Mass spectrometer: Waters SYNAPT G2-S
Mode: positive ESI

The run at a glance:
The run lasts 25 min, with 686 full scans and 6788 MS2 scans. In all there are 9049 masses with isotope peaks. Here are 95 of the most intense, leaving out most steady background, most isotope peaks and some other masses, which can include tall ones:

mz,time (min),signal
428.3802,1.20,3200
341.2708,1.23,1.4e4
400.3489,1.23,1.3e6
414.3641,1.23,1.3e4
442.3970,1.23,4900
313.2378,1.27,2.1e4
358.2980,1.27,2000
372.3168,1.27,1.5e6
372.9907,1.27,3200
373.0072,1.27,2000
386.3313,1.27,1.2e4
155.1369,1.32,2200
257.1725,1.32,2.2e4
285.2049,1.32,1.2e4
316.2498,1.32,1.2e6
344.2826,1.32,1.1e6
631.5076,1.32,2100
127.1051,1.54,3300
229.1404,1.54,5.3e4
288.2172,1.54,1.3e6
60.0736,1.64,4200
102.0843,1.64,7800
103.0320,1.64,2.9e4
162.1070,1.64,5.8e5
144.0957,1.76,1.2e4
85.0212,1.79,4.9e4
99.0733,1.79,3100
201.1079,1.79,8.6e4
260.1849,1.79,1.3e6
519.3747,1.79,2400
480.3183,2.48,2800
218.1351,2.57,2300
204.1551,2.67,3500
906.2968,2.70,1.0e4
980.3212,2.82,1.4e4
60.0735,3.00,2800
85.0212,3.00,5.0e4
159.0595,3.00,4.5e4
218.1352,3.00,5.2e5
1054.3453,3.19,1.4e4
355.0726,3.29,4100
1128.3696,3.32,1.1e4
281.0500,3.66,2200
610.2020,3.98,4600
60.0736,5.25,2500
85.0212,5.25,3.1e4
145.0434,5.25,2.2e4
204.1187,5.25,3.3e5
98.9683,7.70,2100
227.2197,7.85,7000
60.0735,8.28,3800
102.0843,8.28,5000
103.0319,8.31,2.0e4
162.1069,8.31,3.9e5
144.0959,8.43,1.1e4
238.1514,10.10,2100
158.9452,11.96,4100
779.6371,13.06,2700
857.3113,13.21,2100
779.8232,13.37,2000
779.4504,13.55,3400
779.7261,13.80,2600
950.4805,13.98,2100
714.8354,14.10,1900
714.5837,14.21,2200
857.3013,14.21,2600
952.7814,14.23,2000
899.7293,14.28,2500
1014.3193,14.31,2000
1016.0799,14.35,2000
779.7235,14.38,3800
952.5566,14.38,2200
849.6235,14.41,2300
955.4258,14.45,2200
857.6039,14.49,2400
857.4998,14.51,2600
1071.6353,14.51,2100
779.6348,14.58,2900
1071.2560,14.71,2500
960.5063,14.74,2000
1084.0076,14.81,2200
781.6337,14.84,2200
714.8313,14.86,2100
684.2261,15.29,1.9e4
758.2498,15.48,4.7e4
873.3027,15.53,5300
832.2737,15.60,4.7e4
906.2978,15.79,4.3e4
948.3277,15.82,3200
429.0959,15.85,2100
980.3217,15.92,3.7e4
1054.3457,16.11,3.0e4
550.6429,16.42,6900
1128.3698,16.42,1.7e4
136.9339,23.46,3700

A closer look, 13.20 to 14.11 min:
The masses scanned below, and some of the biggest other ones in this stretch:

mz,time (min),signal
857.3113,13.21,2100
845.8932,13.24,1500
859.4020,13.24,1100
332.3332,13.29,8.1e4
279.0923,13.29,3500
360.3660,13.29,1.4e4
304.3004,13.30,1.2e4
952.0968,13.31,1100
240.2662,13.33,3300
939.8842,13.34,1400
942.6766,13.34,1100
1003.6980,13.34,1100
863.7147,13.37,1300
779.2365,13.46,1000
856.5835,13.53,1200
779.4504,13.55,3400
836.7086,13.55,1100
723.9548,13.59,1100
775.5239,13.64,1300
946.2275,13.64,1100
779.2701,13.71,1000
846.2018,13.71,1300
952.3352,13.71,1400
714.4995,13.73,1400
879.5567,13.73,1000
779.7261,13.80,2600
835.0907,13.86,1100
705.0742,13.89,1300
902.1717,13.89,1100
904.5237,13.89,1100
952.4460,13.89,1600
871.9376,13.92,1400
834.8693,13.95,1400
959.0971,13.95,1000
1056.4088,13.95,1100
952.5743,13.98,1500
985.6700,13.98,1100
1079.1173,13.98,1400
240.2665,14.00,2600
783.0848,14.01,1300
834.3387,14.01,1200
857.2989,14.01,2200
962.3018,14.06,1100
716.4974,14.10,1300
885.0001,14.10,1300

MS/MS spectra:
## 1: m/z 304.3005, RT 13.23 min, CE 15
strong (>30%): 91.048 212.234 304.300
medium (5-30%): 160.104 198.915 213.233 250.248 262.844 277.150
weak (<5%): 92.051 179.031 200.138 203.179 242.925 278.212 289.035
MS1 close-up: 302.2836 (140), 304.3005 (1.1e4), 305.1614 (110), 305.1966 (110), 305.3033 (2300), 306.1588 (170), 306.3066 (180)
[M]+ of C21H38N; probably Benzododecinium, CCCCCCCCCCCC[N+](C)(C)Cc1ccccc1 or a near isomer.

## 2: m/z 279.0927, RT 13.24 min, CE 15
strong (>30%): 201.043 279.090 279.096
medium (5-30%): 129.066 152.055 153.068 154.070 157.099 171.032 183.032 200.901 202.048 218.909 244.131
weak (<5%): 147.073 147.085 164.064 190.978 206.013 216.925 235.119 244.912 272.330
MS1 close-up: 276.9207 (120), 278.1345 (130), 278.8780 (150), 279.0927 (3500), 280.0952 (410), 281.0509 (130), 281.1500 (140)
Ion C18H16OP+, likely [M+H]+ of C18H15OP; structure open. Some main peaks are unassigned, so the spectrum may be mixed.

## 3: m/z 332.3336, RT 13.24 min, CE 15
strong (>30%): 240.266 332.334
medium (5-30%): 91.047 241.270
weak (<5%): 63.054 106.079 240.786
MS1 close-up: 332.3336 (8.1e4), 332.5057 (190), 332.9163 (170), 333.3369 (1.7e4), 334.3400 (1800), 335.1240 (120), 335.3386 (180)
[M]+ of C23H42N; probably Benzyl-dimethyl-tetradecylammonium, CCCCCCCCCCCCCC[N+](C)(C)Cc1ccccc1 or a near isomer. Estimated probability 0.90. Class: Benzene and substituted derivatives. This scan alone may not settle the call.
Assigned peaks:
  240.266 C16H34N+
  332.334 C23H42N+ (precursor)

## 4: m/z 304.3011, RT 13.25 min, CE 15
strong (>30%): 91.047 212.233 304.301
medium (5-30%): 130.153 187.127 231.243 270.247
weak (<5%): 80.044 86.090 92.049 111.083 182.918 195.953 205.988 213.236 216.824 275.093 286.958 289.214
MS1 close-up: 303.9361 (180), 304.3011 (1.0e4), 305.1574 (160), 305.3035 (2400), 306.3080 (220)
Ion formula C21H38N+; adduct and structure open. This scan alone may not settle the call.

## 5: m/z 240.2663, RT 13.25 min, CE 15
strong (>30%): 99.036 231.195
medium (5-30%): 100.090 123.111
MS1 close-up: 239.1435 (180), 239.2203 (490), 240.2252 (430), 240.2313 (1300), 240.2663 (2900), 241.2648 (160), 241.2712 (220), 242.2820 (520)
Ion formula C16H34N+; adduct and structure open. Possibly formed in the source. Some main peaks are unassigned, so the spectrum may be mixed.

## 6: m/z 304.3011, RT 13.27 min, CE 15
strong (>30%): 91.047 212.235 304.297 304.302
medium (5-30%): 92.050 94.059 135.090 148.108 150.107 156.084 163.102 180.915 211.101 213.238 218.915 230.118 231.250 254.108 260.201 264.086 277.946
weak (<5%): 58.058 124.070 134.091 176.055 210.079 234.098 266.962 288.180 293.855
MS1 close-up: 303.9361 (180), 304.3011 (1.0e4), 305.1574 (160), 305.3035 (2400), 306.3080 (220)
Ion formula C21H38N+; adduct and structure open. This scan alone may not settle the call.

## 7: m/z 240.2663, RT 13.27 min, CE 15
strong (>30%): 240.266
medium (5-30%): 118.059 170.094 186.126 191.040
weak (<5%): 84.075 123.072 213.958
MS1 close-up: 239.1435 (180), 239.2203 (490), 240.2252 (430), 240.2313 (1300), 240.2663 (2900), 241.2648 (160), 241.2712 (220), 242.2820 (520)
Ion formula C16H34N+; adduct and structure open. Possibly formed in the source.

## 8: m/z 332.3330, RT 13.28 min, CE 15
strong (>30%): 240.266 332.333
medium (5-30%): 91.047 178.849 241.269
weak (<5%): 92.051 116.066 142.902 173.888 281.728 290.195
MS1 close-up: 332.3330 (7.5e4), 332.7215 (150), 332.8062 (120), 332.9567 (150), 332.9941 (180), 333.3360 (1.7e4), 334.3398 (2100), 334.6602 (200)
[M]+ of C23H42N; probably Benzyl-dimethyl-tetradecylammonium, CCCCCCCCCCCCCC[N+](C)(C)Cc1ccccc1 or a near isomer. This scan alone may not settle the call. Estimated probability 0.89.
Assigned peaks:
  240.266 C16H34N+
  332.333 C23H42N+ (precursor)

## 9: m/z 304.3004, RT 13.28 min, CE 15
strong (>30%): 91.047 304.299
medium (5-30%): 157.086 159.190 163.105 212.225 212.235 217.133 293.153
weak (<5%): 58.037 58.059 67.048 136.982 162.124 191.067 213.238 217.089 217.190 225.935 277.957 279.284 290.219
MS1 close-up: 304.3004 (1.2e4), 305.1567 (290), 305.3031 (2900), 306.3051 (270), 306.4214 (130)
Ion formula C21H38N+; adduct and structure open. This scan alone may not settle the call.

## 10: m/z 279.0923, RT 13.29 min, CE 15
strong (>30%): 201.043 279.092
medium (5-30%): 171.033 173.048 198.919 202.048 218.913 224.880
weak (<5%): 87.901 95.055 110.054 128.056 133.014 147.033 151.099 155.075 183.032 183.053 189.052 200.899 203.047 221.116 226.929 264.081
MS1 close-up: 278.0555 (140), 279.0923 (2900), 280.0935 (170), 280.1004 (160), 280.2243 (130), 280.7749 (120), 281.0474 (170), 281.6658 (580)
[M+H]+ of C18H15OP, probably Triphenylphosphine oxide, O=P(c1ccccc1)(c1ccccc1)c1ccccc1. Some main peaks are unassigned, so the spectrum may be mixed.

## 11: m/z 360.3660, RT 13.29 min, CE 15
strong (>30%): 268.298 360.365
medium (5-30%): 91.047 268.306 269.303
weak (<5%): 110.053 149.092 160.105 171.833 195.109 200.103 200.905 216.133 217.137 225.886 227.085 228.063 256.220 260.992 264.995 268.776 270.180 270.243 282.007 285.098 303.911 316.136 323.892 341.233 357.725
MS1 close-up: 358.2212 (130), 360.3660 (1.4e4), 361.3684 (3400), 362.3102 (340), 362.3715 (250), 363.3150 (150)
Tentatively Cetalkonium, CCCCCCCCCCCCCCCC[N+](C)(C)Cc1ccccc1 or a related isomer (C25H46N, [M]+). This scan alone may not settle the call. Estimated probability 0.56.
Assigned peaks:
  268.298 C18H38N+

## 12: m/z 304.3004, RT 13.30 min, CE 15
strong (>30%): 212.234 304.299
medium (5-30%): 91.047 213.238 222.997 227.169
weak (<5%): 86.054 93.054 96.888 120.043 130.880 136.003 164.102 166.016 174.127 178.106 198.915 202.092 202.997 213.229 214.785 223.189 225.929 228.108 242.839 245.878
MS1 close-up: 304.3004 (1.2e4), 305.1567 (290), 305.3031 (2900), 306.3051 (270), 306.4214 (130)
Best ion formula, uncertain: C21H38N+. This scan alone may not settle the call.

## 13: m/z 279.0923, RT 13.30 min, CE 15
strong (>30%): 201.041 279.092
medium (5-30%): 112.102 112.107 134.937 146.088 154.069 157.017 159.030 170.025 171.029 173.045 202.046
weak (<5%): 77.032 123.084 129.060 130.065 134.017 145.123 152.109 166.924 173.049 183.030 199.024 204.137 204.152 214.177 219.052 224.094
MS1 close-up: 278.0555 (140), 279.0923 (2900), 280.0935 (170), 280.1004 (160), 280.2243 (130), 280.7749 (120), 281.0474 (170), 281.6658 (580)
[M+H]+ of C18H15OP; best candidate, uncertain: Triphenylphosphine oxide, O=P(c1ccccc1)(c1ccccc1)c1ccccc1. Some main peaks are unassigned, so the spectrum may be mixed.

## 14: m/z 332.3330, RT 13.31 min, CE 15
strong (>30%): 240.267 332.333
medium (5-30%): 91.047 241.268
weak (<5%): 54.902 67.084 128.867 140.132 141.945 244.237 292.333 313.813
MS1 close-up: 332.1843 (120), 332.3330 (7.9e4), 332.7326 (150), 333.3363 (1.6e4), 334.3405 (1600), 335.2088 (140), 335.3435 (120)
[M]+ of C23H42N; probably Benzyl-dimethyl-tetradecylammonium, CCCCCCCCCCCCCC[N+](C)(C)Cc1ccccc1 or a near isomer. Estimated probability 0.90. Class: Benzene and substituted derivatives. This scan alone may not settle the call.
Assigned peaks:
  240.267 C16H34N+
  332.333 C23H42N+ (precursor)

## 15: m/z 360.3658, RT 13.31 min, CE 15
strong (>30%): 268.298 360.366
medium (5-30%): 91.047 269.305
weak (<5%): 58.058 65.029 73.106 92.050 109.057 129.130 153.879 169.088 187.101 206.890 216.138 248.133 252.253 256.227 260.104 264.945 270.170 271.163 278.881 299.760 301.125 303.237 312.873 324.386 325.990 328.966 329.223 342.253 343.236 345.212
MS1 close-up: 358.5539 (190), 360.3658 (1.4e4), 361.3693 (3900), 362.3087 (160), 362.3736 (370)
Tentatively Cetalkonium, CCCCCCCCCCCCCCCC[N+](C)(C)Cc1ccccc1 or a related isomer (C25H46N, [M]+). Estimated probability 0.58. Class: Benzene and substituted derivatives. This scan alone may not settle the call.
Assigned peaks:
  268.298 C18H38N+

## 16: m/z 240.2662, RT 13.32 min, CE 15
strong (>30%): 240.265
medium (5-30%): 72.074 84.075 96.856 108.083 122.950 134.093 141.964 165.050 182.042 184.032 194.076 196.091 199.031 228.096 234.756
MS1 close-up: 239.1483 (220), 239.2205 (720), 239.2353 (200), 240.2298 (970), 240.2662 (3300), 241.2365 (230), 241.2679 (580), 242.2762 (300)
Ion formula C16H34N+; adduct and structure open. Possibly formed in the source. Some main peaks are unassigned, so the spectrum may be mixed.

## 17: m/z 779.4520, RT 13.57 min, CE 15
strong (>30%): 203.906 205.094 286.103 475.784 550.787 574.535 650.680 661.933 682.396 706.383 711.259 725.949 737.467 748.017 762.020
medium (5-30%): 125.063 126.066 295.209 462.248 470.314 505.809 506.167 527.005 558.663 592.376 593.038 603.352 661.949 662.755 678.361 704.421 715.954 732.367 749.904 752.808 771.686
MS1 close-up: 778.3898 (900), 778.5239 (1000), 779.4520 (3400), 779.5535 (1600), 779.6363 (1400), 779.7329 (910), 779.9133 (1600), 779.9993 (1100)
No formula scored well. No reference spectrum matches. The spectrum may be mixed.

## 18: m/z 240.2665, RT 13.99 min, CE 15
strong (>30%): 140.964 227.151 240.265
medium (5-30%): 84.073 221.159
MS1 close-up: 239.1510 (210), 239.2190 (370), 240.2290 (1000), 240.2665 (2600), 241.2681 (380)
Ion formula C16H34N+; adduct and structure open. Possibly formed in the source.

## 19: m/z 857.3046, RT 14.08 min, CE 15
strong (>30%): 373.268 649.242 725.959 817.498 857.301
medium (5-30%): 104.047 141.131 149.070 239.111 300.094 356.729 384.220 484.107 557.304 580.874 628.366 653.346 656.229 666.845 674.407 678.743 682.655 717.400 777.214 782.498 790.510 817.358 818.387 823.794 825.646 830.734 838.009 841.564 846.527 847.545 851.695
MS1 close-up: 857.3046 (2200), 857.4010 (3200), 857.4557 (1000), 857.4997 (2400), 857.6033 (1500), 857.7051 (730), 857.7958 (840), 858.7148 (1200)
Reads as multiply charged ion. Another ion of the same compound would help confirm this. Estimated probability 0.90. The spectrum may be mixed.

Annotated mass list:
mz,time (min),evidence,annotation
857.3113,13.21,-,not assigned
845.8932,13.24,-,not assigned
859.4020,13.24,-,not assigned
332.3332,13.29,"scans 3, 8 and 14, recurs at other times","likely Benzyl-dimethyl-tetradecylammonium or an isomer, C23H42N [M]+, usually a lab contaminant (perhaps background, or a peak's tail)"
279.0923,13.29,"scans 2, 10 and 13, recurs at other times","likely Triphenylphosphine oxide, C18H15OP [M+H]+ (the spectrum may be mixed), usually a lab contaminant (perhaps background, or a peak's tail)"
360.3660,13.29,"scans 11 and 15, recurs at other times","tentatively Cetalkonium or an isomer, C25H46N [M]+, usually a lab contaminant (perhaps background, or a peak's tail)"
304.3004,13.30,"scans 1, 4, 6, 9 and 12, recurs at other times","likely Benzododecinium or an isomer, C21H38N [M]+, usually a lab contaminant (perhaps background, or a peak's tail)"
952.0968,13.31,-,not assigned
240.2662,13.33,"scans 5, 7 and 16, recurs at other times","probably C16H34N+ (the spectrum may be mixed) (perhaps background, or a peak's tail)"
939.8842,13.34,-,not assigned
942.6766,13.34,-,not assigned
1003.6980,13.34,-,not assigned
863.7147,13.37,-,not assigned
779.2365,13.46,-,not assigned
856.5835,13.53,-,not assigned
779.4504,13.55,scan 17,not assigned
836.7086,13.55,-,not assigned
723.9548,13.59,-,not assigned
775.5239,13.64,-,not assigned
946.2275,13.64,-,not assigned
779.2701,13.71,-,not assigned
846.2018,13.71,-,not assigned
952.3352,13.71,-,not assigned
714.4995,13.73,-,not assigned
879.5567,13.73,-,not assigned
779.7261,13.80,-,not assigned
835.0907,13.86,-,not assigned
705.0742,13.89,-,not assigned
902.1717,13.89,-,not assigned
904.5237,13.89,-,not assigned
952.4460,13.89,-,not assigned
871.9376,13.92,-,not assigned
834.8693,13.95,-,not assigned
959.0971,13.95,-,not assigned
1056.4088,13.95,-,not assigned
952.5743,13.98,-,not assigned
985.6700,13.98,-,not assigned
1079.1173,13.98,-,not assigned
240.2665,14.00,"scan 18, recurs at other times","probably C16H34N+ (perhaps background, or a peak's tail)"
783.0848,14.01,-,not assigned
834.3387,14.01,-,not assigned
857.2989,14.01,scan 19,probably a multiply charged ion
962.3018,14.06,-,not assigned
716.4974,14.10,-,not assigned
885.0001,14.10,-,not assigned